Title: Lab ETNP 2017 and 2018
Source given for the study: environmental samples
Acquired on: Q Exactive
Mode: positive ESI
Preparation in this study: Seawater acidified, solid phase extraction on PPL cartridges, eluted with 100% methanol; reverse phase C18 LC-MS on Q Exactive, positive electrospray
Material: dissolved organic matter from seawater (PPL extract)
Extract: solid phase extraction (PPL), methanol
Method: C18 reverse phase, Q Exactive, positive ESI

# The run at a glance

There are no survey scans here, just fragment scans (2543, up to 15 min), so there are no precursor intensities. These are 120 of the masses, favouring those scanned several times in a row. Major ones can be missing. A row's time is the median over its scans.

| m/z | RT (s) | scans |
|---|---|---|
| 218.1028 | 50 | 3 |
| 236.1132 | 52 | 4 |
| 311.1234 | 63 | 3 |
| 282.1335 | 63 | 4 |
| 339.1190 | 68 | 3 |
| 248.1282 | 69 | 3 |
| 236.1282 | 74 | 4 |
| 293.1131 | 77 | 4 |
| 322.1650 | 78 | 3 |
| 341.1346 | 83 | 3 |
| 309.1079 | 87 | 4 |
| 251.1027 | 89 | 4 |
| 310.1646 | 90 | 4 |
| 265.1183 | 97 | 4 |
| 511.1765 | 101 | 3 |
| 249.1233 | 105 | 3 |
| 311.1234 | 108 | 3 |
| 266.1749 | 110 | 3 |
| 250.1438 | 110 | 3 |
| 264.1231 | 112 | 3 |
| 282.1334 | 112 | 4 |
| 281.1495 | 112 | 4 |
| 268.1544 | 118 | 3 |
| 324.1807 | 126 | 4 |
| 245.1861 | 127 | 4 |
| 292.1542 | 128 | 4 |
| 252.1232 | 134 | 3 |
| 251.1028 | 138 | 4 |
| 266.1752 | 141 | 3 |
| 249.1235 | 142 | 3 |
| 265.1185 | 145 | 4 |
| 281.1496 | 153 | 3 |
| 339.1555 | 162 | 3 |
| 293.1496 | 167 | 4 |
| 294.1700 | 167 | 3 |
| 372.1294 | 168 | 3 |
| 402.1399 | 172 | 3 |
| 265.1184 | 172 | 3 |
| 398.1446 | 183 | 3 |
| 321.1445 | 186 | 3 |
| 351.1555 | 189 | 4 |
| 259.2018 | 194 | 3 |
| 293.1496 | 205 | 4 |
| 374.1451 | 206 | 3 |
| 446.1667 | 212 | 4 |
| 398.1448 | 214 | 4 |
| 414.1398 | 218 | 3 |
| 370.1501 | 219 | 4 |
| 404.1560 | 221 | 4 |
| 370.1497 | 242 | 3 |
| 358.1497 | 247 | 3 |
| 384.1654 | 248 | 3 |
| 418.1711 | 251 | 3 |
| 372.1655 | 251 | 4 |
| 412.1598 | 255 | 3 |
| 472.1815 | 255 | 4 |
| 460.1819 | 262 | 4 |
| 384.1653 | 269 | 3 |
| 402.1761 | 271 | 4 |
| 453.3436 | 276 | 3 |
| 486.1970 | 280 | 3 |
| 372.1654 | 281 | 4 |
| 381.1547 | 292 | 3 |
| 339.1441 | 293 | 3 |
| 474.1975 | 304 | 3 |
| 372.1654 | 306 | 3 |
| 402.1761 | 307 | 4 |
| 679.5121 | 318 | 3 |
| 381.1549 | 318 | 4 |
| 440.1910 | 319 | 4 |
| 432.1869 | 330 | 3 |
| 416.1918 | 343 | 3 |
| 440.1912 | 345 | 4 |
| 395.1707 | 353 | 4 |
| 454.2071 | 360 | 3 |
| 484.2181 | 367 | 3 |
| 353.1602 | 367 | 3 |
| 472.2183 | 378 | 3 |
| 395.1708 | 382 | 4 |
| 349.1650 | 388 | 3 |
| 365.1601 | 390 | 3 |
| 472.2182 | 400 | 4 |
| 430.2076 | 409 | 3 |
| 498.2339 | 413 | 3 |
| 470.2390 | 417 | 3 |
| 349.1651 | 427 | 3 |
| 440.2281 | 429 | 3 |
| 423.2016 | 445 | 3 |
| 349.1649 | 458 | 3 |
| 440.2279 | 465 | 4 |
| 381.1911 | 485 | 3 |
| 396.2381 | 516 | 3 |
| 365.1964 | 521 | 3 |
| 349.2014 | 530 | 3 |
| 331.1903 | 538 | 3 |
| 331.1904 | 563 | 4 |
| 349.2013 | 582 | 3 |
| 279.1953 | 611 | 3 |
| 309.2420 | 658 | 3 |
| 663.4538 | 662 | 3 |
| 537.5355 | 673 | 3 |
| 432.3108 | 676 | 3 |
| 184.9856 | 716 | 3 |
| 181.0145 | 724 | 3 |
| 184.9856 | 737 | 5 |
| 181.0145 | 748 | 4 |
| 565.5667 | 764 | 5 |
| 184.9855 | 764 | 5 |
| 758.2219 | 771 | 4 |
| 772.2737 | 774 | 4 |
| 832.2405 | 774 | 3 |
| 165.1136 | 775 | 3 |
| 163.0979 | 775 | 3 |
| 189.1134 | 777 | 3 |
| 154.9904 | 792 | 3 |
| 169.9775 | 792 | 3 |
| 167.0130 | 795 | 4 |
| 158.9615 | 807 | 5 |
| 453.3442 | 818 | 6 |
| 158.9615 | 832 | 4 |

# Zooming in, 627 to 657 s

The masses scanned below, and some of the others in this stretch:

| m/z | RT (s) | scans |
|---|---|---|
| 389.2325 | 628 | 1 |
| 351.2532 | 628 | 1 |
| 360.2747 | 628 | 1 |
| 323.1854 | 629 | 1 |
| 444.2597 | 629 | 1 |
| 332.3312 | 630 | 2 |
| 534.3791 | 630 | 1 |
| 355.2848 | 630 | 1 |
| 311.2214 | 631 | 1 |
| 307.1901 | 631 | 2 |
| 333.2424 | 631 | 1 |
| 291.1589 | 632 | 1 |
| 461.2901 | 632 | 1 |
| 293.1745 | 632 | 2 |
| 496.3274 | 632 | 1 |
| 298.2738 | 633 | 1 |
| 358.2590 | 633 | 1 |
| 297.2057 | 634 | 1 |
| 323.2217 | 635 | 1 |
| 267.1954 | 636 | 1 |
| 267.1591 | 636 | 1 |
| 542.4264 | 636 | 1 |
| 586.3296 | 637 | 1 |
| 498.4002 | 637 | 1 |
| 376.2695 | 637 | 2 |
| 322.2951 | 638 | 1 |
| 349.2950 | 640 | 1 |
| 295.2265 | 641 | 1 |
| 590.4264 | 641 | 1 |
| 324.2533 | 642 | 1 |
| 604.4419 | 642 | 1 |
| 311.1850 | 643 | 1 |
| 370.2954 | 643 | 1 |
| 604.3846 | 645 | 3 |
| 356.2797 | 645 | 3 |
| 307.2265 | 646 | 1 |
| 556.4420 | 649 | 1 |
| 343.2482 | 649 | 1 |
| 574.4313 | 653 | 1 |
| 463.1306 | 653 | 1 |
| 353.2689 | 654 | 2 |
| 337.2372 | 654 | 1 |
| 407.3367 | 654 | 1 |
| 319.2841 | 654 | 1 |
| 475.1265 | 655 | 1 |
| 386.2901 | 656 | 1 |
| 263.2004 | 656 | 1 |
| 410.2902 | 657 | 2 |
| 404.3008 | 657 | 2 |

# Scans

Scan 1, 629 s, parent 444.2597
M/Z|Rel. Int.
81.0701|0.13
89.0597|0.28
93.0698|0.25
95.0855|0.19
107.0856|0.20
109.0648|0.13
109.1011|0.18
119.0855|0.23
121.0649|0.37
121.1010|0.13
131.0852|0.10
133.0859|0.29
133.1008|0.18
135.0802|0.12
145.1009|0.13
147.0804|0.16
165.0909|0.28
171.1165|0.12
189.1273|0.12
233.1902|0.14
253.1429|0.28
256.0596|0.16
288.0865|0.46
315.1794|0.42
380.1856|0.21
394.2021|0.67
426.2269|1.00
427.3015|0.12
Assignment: Likely formula C22H34O8 ([M+NH4]+, ion C22H38NO8+). This scan alone may not settle the call. (p = 0.93).
Assigned peaks: 81.0701 = C6H9+ | 89.0597 = C4H9O2+ | 93.0698 = C7H9+ | 95.0855 = C7H11+ | 107.0856 = C8H11+ | 109.0648 = C7H9O+ | 109.1011 = C8H13+ | 119.0855 = C9H11+ | 121.0649 = C8H9O+ | 121.1010 = C9H13+ | 131.0852 = C10H11+ | 133.0859 = C6H13O3+ | 133.1008 = C10H13+ | 135.0802 = C9H11O+ | 145.1009 = C11H13+ | 147.0804 = C10H11O+ | 165.0909 = C10H13O2+ | 171.1165 = C13H15+ | 189.1273 = C13H17O+ | 233.1902 = C16H25O+ | 253.1429 = C14H21O4+ (C8H17NO4 lost) | 315.1794 = C16H27O6+ (C6H11NO2 lost)

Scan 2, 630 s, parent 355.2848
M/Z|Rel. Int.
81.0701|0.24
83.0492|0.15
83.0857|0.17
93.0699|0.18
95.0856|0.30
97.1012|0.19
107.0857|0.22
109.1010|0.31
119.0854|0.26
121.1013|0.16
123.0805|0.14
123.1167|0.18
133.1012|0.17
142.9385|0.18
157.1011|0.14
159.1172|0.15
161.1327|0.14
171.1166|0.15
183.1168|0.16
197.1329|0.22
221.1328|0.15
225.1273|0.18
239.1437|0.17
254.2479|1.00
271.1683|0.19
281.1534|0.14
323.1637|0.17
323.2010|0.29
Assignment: Best ion formula, uncertain: C21H39O4+. (p = 0.85).
Assigned peaks: 81.0701 = C6H9+ | 83.0492 = C5H7O+ | 83.0857 = C6H11+ | 93.0699 = C7H9+ | 95.0856 = C7H11+ | 97.1012 = C7H13+ | 107.0857 = C8H11+ | 109.1010 = C8H13+ | 119.0854 = C9H11+ | 121.1013 = C9H13+ | 123.0805 = C8H11O+ | 123.1167 = C9H15+ | 133.1012 = C10H13+ | 157.1011 = C12H13+ | 159.1172 = C12H15+ | 161.1327 = C12H17+ | 171.1166 = C13H15+ | 183.1168 = C14H15+

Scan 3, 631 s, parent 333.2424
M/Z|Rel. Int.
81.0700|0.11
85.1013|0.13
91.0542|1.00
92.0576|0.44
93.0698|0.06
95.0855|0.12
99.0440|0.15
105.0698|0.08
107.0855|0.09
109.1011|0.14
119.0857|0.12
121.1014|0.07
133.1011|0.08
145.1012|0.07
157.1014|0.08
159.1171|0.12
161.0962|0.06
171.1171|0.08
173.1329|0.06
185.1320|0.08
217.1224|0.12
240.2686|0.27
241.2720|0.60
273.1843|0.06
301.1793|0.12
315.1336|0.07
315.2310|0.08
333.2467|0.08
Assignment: The ion is C21H33O3+. This scan alone may not settle the call. (p = 0.96).
Assigned peaks: 81.0700 = C6H9+ | 85.1013 = C6H13+ | 91.0542 = C7H7+ | 93.0698 = C7H9+ | 95.0855 = C7H11+ | 99.0440 = C5H7O2+ | 105.0698 = C8H9+ | 107.0855 = C8H11+ | 109.1011 = C8H13+ | 119.0857 = C9H11+ | 121.1014 = C9H13+ | 133.1011 = C10H13+ | 145.1012 = C11H13+ (C10H20O3 lost) | 157.1014 = C12H13+ (C9H20O3 lost) | 159.1171 = C12H15+ (C9H18O3 lost) | 161.0962 = C11H13O+ (C10H20O2 lost) | 171.1171 = C13H15+ (C8H18O3 lost) | 173.1329 = C13H17+ (C8H16O3 lost) | 185.1320 = C14H17+ (C7H16O3 lost) | 217.1224 = C14H17O2+ (C7H16O lost) | 273.1843 = C18H25O2+ (C3H8O lost) | 315.2310 = C21H31O2+ (H2O lost)

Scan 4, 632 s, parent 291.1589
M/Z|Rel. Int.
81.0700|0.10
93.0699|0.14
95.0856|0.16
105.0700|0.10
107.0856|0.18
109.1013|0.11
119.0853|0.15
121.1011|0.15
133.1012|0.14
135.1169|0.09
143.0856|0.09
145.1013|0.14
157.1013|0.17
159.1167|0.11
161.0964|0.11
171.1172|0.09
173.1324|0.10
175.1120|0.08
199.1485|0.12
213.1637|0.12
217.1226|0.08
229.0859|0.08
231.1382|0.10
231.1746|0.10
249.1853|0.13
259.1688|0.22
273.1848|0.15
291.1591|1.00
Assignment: The ion is C17H23O4+. (p = 0.95).
Assigned peaks: 81.0700 = C6H9+ | 93.0699 = C7H9+ (C10H14O4 lost) | 95.0856 = C7H11+ (C10H12O4 lost) | 105.0700 = C8H9+ (C9H14O4 lost) | 107.0856 = C8H11+ (C9H12O4 lost) | 109.1013 = C8H13+ (C9H10O4 lost) | 119.0853 = C9H11+ (C8H12O4 lost) | 121.1011 = C9H13+ (C8H10O4 lost) | 133.1012 = C10H13+ (C7H10O4 lost) | 135.1169 = C10H15+ (C7H8O4 lost) | 143.0856 = C11H11+ (C6H12O4 lost) | 145.1013 = C11H13+ (C6H10O4 lost) | 157.1013 = C12H13+ (C5H10O4 lost) | 159.1167 = C12H15+ (C5H8O4 lost) | 161.0964 = C11H13O+ (C6H10O3 lost) | 171.1172 = C13H15+ (C4H8O4 lost) | 173.1324 = C13H17+ (C4H6O4 lost) | 175.1120 = C12H15O+ (C5H8O3 lost) | 199.1485 = C15H19+ (C2H4O4 lost) | 213.1637 = C16H21+ (CH2O4 lost) | 217.1226 = C14H17O2+ (C3H6O2 lost) | 229.0859 = C14H13O3+ | 231.1382 = C15H19O2+ (C2H4O2 lost) | 291.1591 = C17H23O4+ precursor

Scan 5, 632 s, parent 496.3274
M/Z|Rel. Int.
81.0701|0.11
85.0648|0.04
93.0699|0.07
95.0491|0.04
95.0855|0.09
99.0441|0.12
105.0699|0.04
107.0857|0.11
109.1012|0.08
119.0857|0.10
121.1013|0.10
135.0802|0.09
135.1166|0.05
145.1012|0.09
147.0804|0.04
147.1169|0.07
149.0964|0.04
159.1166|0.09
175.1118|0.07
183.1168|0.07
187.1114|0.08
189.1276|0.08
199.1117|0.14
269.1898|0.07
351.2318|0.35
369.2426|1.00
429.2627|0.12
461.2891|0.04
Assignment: Likely formula C27H42O7 ([M+NH4]+, ion C27H46NO7+). (p = 0.89).
Assigned peaks: 81.0701 = C6H9+ | 85.0648 = C5H9O+ | 93.0699 = C7H9+ | 95.0491 = C6H7O+ | 95.0855 = C7H11+ | 99.0441 = C5H7O2+ | 105.0699 = C8H9+ | 107.0857 = C8H11+ | 109.1012 = C8H13+ | 119.0857 = C9H11+ | 121.1013 = C9H13+ | 135.0802 = C9H11O+ | 135.1166 = C10H15+ | 145.1012 = C11H13+ | 147.0804 = C10H11O+ | 147.1169 = C11H15+ | 149.0964 = C10H13O+ | 159.1166 = C12H15+ | 175.1118 = C12H15O+ | 183.1168 = C14H15+ | 187.1114 = C13H15O+ | 189.1276 = C13H17O+ | 199.1117 = C14H15O+ | 269.1898 = C19H25O+ | 351.2318 = C24H31O2+ | 369.2426 = C24H33O3+ | 429.2627 = C26H37O5+ | 461.2891 = C27H41O6+ (H2O + NH3 lost)

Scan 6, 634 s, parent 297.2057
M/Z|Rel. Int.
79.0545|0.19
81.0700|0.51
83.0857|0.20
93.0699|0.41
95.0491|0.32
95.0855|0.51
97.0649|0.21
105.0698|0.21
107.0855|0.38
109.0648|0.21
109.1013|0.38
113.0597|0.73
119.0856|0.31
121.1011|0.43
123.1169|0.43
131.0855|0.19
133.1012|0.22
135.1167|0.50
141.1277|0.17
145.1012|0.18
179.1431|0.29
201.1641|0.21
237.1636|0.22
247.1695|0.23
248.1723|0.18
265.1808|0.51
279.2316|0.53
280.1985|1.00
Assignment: Best ion formula, uncertain: C17H29O4+. (p = 0.52).
Assigned peaks: 79.0545 = C6H7+ | 81.0700 = C6H9+ | 83.0857 = C6H11+ | 93.0699 = C7H9+ | 95.0491 = C6H7O+ | 95.0855 = C7H11+ | 97.0649 = C6H9O+ | 105.0698 = C8H9+ (C9H20O4 lost) | 107.0855 = C8H11+ (C9H18O4 lost) | 109.0648 = C7H9O+ (C10H20O3 lost) | 109.1013 = C8H13+ (C9H16O4 lost) | 113.0597 = C6H9O2+ (C11H20O2 lost) | 119.0856 = C9H11+ (C8H18O4 lost) | 121.1011 = C9H13+ (C8H16O4 lost) | 123.1169 = C9H15+ (C8H14O4 lost) | 131.0855 = C10H11+ | 133.1012 = C10H13+ (C7H16O4 lost) | 135.1167 = C10H15+ (C7H14O4 lost) | 141.1277 = C9H17O+ (C8H12O3 lost) | 145.1012 = C11H13+ | 179.1431 = C12H19O+ (C5H10O3 lost) | 201.1641 = C15H21+ | 247.1695 = C16H23O2+ | 265.1808 = C16H25O3+ (CH4O lost)

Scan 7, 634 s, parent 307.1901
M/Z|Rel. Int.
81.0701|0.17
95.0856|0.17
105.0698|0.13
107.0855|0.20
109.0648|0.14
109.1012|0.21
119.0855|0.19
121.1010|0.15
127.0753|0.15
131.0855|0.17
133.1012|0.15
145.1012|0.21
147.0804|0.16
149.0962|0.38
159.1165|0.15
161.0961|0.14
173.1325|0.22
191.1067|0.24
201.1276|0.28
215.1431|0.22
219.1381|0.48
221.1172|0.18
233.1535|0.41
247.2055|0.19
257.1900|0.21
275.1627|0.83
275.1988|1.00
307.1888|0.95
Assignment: The ion is C18H27O4+. (p = 0.99).
Assigned peaks: 81.0701 = C6H9+ | 95.0856 = C7H11+ | 105.0698 = C8H9+ | 107.0855 = C8H11+ | 109.0648 = C7H9O+ (C11H18O3 lost) | 109.1012 = C8H13+ (C10H14O4 lost) | 119.0855 = C9H11+ (C9H16O4 lost) | 121.1010 = C9H13+ (C9H14O4 lost) | 127.0753 = C7H11O2+ (C11H16O2 lost) | 131.0855 = C10H11+ (C8H16O4 lost) | 133.1012 = C10H13+ (C8H14O4 lost) | 145.1012 = C11H13+ (C7H14O4 lost) | 147.0804 = C10H11O+ (C8H16O3 lost) | 149.0962 = C10H13O+ (C8H14O3 lost) | 159.1165 = C12H15+ (C6H12O4 lost) | 161.0961 = C11H13O+ (C7H14O3 lost) | 173.1325 = C13H17+ (C5H10O4 lost) | 191.1067 = C12H15O2+ (C6H12O2 lost) | 201.1276 = C14H17O+ (C4H10O3 lost) | 215.1431 = C15H19O+ (C3H8O3 lost) | 219.1381 = C14H19O2+ (C4H8O2 lost) | 221.1172 = C13H17O3+ (C5H10O lost) | 233.1535 = C15H21O2+ (C3H6O2 lost) | 307.1888 = C18H27O4+ precursor

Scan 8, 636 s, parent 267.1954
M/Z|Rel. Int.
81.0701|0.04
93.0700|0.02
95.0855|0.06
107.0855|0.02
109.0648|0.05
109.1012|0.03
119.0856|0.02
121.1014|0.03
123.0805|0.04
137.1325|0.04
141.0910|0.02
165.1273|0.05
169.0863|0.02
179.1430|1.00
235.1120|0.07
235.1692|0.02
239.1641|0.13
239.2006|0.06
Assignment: Likely formula C16H26O3 ([M+H]+, ion C16H27O3+). (p = 0.78).
Assigned peaks: 81.0701 = C6H9+ (C10H18O3 lost) | 95.0855 = C7H11+ (C9H16O3 lost) | 109.0648 = C7H9O+ (C9H18O2 lost) | 165.1273 = C11H17O+ (C5H10O2 lost) | 179.1430 = C12H19O+ (C4H8O2 lost) | 239.1641 = C14H23O3+ (C2H4 lost) | 239.2006 = C15H27O2+ (CO lost)

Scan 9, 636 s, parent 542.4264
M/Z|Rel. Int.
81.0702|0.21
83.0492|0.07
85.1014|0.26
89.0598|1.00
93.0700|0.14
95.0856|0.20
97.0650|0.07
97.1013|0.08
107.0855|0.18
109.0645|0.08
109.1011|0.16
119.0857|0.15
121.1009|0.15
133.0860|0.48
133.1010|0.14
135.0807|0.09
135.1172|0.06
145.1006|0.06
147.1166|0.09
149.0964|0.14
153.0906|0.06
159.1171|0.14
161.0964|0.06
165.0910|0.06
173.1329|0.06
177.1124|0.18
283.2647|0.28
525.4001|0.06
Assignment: Likely formula C27H56O9 ([M+NH4]+, ion C27H60NO9+). (p = 0.78).
Structure candidates for C27H56O9 [M+NH4]+, most likely first: 27% CCCCCCCCCCCOCCOCCOCCOCCOCCOCCOCCOCCO | 73% other
Assigned peaks: 81.0702 = C6H9+ | 83.0492 = C5H7O+ | 85.1014 = C6H13+ | 89.0598 = C4H9O2+ | 93.0700 = C7H9+ | 95.0856 = C7H11+ | 97.0650 = C6H9O+ | 97.1013 = C7H13+ | 107.0855 = C8H11+ | 109.0645 = C7H9O+ | 109.1011 = C8H13+ | 119.0857 = C9H11+ | 121.1009 = C9H13+ | 133.0860 = C6H13O3+ | 133.1010 = C10H13+ | 135.0807 = C9H11O+ | 135.1172 = C10H15+ | 145.1006 = C11H13+ | 147.1166 = C11H15+ | 149.0964 = C10H13O+ | 153.0906 = C9H13O2+ | 159.1171 = C12H15+ | 161.0964 = C11H13O+ | 165.0910 = C10H13O2+ | 173.1329 = C13H17+ | 177.1124 = C8H17O4+ | 525.4001 = C27H57O9+ (NH3 lost)

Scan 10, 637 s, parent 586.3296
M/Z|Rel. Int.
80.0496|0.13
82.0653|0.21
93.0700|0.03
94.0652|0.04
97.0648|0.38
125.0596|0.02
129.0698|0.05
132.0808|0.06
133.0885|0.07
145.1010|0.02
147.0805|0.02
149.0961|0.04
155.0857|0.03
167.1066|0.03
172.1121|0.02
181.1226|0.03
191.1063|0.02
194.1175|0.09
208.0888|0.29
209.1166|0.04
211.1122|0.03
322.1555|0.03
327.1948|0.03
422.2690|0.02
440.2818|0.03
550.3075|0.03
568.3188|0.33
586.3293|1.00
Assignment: Losses from the precursor: H2O to 568.3188. Candidate ion formulas, none certain: C33H49NO6P+ 0.84. If C33H49NO6P+: fragment formulas: 568.3188 C33H47NO5P+, 550.3075 C33H45NO4P+, 422.2690 C27H36NO3+, 327.1948 C21H27O3+, 322.1555 C17H25NO3P+, 211.1122 C15H15O+, 209.1166 C12H17O3+, 194.1175 C11H16NO2+, 191.1063 C12H15O2+, 181.1226 C11H17O2+, 172.1121 C12H14N+, 167.1066 C10H15O2+, 155.0857 C12H11+, 149.0961 C10H13O+, 147.0805 C10H11O+, 145.1010 C11H13+, 132.0808 C9H10N+, 129.0698 C10H9+, 125.0596 C7H9O2+, 97.0648 C6H9O+, 94.0652 C6H8N+, 93.0700 C7H9+, 82.0653 C5H8N+, 80.0496 C5H6N+.

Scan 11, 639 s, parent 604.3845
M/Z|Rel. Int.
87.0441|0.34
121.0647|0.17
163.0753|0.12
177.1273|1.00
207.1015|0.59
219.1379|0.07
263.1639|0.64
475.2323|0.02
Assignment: [M+NH4]+ of C34H50O8, probably Cc1cc(CCC(=O)OCCOCCOCCOC(=O)CCc2cc(C)c(O)c(C(C)(C)C)c2)cc(C(C)(C)C)c1O. (p = 0.85).
Structure candidates for C34H50O8 [M+NH4]+, most likely first: 85% Cc1cc(CCC(=O)OCCOCCOCCOC(=O)CCc2cc(C)c(O)c(C(C)(C)C)c2)cc(C(C)(C)C)c1O | 15% other
Assigned peaks: 87.0441 = C4H7O2+ | 121.0647 = C8H9O+ | 163.0753 = C10H11O2+ | 177.1273 = C12H17O+ (piece *Cc1cc(C)c(O)c(C(C)(C)C)c1) | 207.1015 = C12H15O3+ | 219.1379 = C14H19O2+ (piece *C(=O)CCc1cc(C)c(O)c(C(C)(C)C)c1) | 263.1639 = C16H23O3+ (piece *CCOC(=O)CCc1cc(C)c(O)c(C(C)(C)C)c1)

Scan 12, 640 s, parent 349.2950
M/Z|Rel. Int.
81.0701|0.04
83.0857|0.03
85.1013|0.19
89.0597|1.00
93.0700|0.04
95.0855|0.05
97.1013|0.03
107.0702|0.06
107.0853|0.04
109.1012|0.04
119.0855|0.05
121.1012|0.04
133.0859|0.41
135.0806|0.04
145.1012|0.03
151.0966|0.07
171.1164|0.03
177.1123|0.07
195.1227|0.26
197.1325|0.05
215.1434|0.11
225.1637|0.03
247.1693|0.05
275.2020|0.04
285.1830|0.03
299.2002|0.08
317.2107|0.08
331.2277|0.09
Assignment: Tentatively 2-[2-[2-(2-undecoxyethoxy)ethoxy]ethoxy]ethanol, CCCCCCCCCCCOCCOCCOCCOCCO or a related isomer (C19H40O5, [M+H]+). (p = 0.52). Likely class: Organooxygen compounds.
Assigned peaks: 85.1013 = C6H13+ | 95.0855 = C7H11+ | 107.0702 = C4H11O3+ | 107.0853 = C8H11+ | 109.1012 = C8H13+ | 119.0855 = C9H11+ | 135.0806 = C9H11O+ | 151.0966 = C6H15O4+ (C13H26O lost) | 195.1227 = C8H19O5+ (C11H22 lost)

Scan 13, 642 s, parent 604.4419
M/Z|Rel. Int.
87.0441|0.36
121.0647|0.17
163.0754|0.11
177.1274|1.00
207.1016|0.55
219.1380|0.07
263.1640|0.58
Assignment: Likely formula C32H58O9 ([M+NH4]+, ion C32H62NO9+). (p = 0.71).
Assigned peaks: 87.0441 = C4H7O2+ | 121.0647 = C8H9O+ | 163.0754 = C10H11O2+ | 177.1274 = C12H17O+ | 207.1016 = C12H15O3+ | 219.1380 = C14H19O2+ | 263.1640 = C16H23O3+

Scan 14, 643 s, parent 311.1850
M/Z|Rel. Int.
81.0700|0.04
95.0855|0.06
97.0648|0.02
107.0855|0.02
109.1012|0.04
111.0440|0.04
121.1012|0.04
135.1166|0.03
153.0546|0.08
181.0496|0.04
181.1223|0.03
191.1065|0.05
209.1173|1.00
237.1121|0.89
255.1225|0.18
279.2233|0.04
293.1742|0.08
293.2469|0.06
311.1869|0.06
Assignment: Best ion formula, uncertain: C17H27O5+. (p = 0.89).
Assigned peaks: 81.0700 = C6H9+ | 95.0855 = C7H11+ | 111.0440 = C6H7O2+ | 153.0546 = C8H9O3+ (C9H18O2 lost) | 181.0496 = C9H9O4+ (C8H18O lost) | 191.1065 = C12H15O2+ (C5H12O3 lost) | 209.1173 = C12H17O3+ (C5H10O2 lost) | 237.1121 = C13H17O4+ (C4H10O lost) | 255.1225 = C13H19O5+ (C4H8 lost) | 293.1742 = C17H25O4+ (H2O lost) | 311.1869 = C17H27O5+ precursor

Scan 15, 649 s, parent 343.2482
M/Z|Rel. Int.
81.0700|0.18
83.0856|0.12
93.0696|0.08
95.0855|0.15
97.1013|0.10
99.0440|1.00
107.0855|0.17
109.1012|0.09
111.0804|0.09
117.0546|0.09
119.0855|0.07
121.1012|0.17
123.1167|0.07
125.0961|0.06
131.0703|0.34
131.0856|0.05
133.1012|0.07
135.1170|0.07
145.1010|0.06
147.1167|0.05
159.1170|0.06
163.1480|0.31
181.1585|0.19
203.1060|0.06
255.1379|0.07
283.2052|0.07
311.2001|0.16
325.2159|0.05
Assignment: Likely formula C19H34O5 ([M+H]+, ion C19H35O5+). (p = 0.82).
Assigned peaks: 81.0700 = C6H9+ | 83.0856 = C6H11+ | 93.0696 = C7H9+ | 95.0855 = C7H11+ | 97.1013 = C7H13+ | 99.0440 = C5H7O2+ | 107.0855 = C8H11+ | 109.1012 = C8H13+ | 111.0804 = C7H11O+ | 117.0546 = C5H9O3+ | 119.0855 = C9H11+ | 121.1012 = C9H13+ | 123.1167 = C9H15+ | 125.0961 = C8H13O+ | 131.0703 = C6H11O3+ | 131.0856 = C10H11+ | 133.1012 = C10H13+ | 135.1170 = C10H15+ | 145.1010 = C11H13+ | 147.1167 = C11H15+ | 159.1170 = C12H15+ | 163.1480 = C12H19+ (C7H16O5 lost) | 181.1585 = C12H21O+ (C7H14O4 lost)

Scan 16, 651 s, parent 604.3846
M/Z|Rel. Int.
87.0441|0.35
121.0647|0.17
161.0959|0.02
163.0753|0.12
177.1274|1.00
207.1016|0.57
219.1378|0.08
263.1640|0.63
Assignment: [M+NH4]+ of C34H50O8, probably Cc1cc(CCC(=O)OCCOCCOCCOC(=O)CCc2cc(C)c(O)c(C(C)(C)C)c2)cc(C(C)(C)C)c1O. (p = 0.85). Likely class: Benzene and substituted derivatives.
Structure candidates for C34H50O8 [M+NH4]+, most likely first: 85% Cc1cc(CCC(=O)OCCOCCOCCOC(=O)CCc2cc(C)c(O)c(C(C)(C)C)c2)cc(C(C)(C)C)c1O | 15% other
Assigned peaks: 87.0441 = C4H7O2+ | 121.0647 = C8H9O+ | 163.0753 = C10H11O2+ | 177.1274 = C12H17O+ (piece *Cc1cc(C)c(O)c(C(C)(C)C)c1) | 207.1016 = C12H15O3+ | 219.1378 = C14H19O2+ (piece *C(=O)CCc1cc(C)c(O)c(C(C)(C)C)c1) | 263.1640 = C16H23O3+ (piece *CCOC(=O)CCc1cc(C)c(O)c(C(C)(C)C)c1)

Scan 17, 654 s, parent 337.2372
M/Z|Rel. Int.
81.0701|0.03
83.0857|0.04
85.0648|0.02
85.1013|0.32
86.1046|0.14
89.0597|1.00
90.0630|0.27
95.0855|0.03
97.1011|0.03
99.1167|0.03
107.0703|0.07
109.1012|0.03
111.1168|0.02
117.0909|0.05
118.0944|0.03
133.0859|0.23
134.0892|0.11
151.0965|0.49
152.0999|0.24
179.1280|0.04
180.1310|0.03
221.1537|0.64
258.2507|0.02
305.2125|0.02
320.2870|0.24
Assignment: Likely formula C20H32O4 ([M+H]+, ion C20H33O4+). (p = 0.87).
Assigned peaks: 85.1013 = C6H13+ | 107.0703 = C4H11O3+ | 117.0909 = C6H13O2+ | 151.0965 = C6H15O4+ (C14H18 lost) | 221.1537 = C14H21O2+ (C6H12O2 lost)

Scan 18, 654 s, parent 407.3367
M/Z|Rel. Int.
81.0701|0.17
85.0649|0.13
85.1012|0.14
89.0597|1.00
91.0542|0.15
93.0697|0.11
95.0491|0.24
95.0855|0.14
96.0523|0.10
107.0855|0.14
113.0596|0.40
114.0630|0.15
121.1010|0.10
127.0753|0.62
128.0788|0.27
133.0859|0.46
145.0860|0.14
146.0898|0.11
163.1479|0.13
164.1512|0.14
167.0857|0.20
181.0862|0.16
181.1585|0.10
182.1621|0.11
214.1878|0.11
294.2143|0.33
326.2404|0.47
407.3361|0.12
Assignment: Likely Laureth-5, CCCCCCCCCCCCOCCOCCOCCOCCOCCO or a close isomer (C22H46O6, [M+H]+). (p = 0.76).
Structure candidates for C22H46O6 [M+H]+, most likely first: 16% Laureth-5, CCCCCCCCCCCCOCCOCCOCCOCCOCCO | 84% other
Assigned peaks: 81.0701 = C6H9+ | 85.0649 = C5H9O+ | 85.1012 = C6H13+ | 91.0542 = C7H7+ | 93.0697 = C7H9+ | 95.0491 = C6H7O+ | 95.0855 = C7H11+ | 107.0855 = C8H11+ | 113.0596 = C6H9O2+ | 121.1010 = C9H13+ | 127.0753 = C7H11O2+ | 145.0860 = C7H13O3+ | 163.1479 = C12H19+ | 181.1585 = C12H21O+ | 407.3361 = C22H47O6+ precursor

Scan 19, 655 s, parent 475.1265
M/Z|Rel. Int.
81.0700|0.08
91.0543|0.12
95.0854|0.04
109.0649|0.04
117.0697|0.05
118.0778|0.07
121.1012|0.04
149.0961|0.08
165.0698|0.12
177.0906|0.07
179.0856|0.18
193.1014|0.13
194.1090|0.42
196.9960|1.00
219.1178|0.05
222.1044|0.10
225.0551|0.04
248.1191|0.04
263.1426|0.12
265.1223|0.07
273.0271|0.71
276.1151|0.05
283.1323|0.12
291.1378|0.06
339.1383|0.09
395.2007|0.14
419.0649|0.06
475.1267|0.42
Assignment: Low-mass fragments fit 149.0961 C10H13O+, 91.0543 C7H7+, 81.0700 C6H9+.

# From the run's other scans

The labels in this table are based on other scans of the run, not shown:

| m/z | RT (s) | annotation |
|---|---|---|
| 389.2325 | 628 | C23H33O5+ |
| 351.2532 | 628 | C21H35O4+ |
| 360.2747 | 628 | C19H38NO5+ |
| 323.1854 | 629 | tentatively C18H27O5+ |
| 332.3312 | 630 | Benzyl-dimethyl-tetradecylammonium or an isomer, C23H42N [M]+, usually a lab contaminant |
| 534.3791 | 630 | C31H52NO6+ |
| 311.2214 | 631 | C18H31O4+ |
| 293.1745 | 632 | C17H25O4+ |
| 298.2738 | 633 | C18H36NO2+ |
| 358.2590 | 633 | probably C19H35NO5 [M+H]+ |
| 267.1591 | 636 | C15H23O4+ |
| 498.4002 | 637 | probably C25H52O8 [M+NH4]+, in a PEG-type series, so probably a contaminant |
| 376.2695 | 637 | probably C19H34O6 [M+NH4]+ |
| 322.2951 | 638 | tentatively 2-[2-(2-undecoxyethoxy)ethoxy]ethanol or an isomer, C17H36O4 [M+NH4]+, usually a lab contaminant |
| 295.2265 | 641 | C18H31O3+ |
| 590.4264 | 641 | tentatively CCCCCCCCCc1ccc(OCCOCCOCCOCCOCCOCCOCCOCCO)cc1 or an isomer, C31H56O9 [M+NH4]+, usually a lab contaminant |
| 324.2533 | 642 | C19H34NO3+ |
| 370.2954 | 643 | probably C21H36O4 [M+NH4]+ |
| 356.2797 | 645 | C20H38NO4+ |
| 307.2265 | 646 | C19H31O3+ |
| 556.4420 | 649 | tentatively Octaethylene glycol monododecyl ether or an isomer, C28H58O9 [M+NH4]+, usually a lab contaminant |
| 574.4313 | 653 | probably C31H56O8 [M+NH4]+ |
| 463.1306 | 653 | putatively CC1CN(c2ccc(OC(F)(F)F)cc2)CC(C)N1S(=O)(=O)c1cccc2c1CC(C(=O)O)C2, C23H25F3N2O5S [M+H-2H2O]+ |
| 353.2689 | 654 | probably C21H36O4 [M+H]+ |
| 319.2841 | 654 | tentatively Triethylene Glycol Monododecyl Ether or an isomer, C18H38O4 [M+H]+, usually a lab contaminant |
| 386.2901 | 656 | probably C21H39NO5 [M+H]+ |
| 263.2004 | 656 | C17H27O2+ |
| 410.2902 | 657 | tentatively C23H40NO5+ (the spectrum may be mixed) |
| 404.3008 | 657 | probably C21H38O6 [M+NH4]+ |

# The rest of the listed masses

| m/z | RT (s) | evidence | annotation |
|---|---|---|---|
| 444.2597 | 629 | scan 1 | probably C22H34O8 [M+NH4]+ |
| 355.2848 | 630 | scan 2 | tentatively C21H39O4+ |
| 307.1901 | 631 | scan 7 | C18H27O4+ |
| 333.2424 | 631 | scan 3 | probably C21H33O3+ |
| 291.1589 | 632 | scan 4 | C17H23O4+ |
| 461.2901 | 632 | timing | probably [M+H-H2O]+ of the molecule that gives 496.3274 (C27H42O7) |
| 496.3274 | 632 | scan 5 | probably C27H42O7 [M+NH4]+ |
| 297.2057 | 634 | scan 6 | tentatively C17H29O4+ |
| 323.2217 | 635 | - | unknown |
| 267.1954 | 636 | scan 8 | probably C16H26O3 [M+H]+ |
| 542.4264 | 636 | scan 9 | probably C27H56O9 [M+NH4]+, in a PEG-type series, so probably a contaminant |
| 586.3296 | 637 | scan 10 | unknown |
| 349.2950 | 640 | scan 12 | tentatively 2-[2-[2-(2-undecoxyethoxy)ethoxy]ethoxy]ethanol or an isomer, C19H40O5 [M+H]+, usually a lab contaminant |
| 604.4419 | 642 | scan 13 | probably C32H58O9 [M+NH4]+ |
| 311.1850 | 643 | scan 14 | tentatively C17H27O5+ |
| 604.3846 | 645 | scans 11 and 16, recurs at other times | likely Cc1cc(CCC(=O)OCCOCCOCCOC(=O)CCc2cc(C)c(O)c(C(C)(C)C)c2)cc(C(C)(C)C)c1O, C34H50O8 [M+NH4]+, usually a lab contaminant (perhaps background, or a peak's tail) |
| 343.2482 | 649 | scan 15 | probably C19H34O5 [M+H]+ |
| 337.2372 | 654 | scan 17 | probably C20H32O4 [M+H]+ |
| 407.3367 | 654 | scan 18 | likely Laureth-5 or an isomer, C22H46O6 [M+H]+, usually a lab contaminant |
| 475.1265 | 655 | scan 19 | unknown |

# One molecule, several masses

- At 632 s, 2 masses probably come from one molecule, C27H42O7: 496.3274 [M+NH4]+ and 461.2901 [M+H-H2O]+.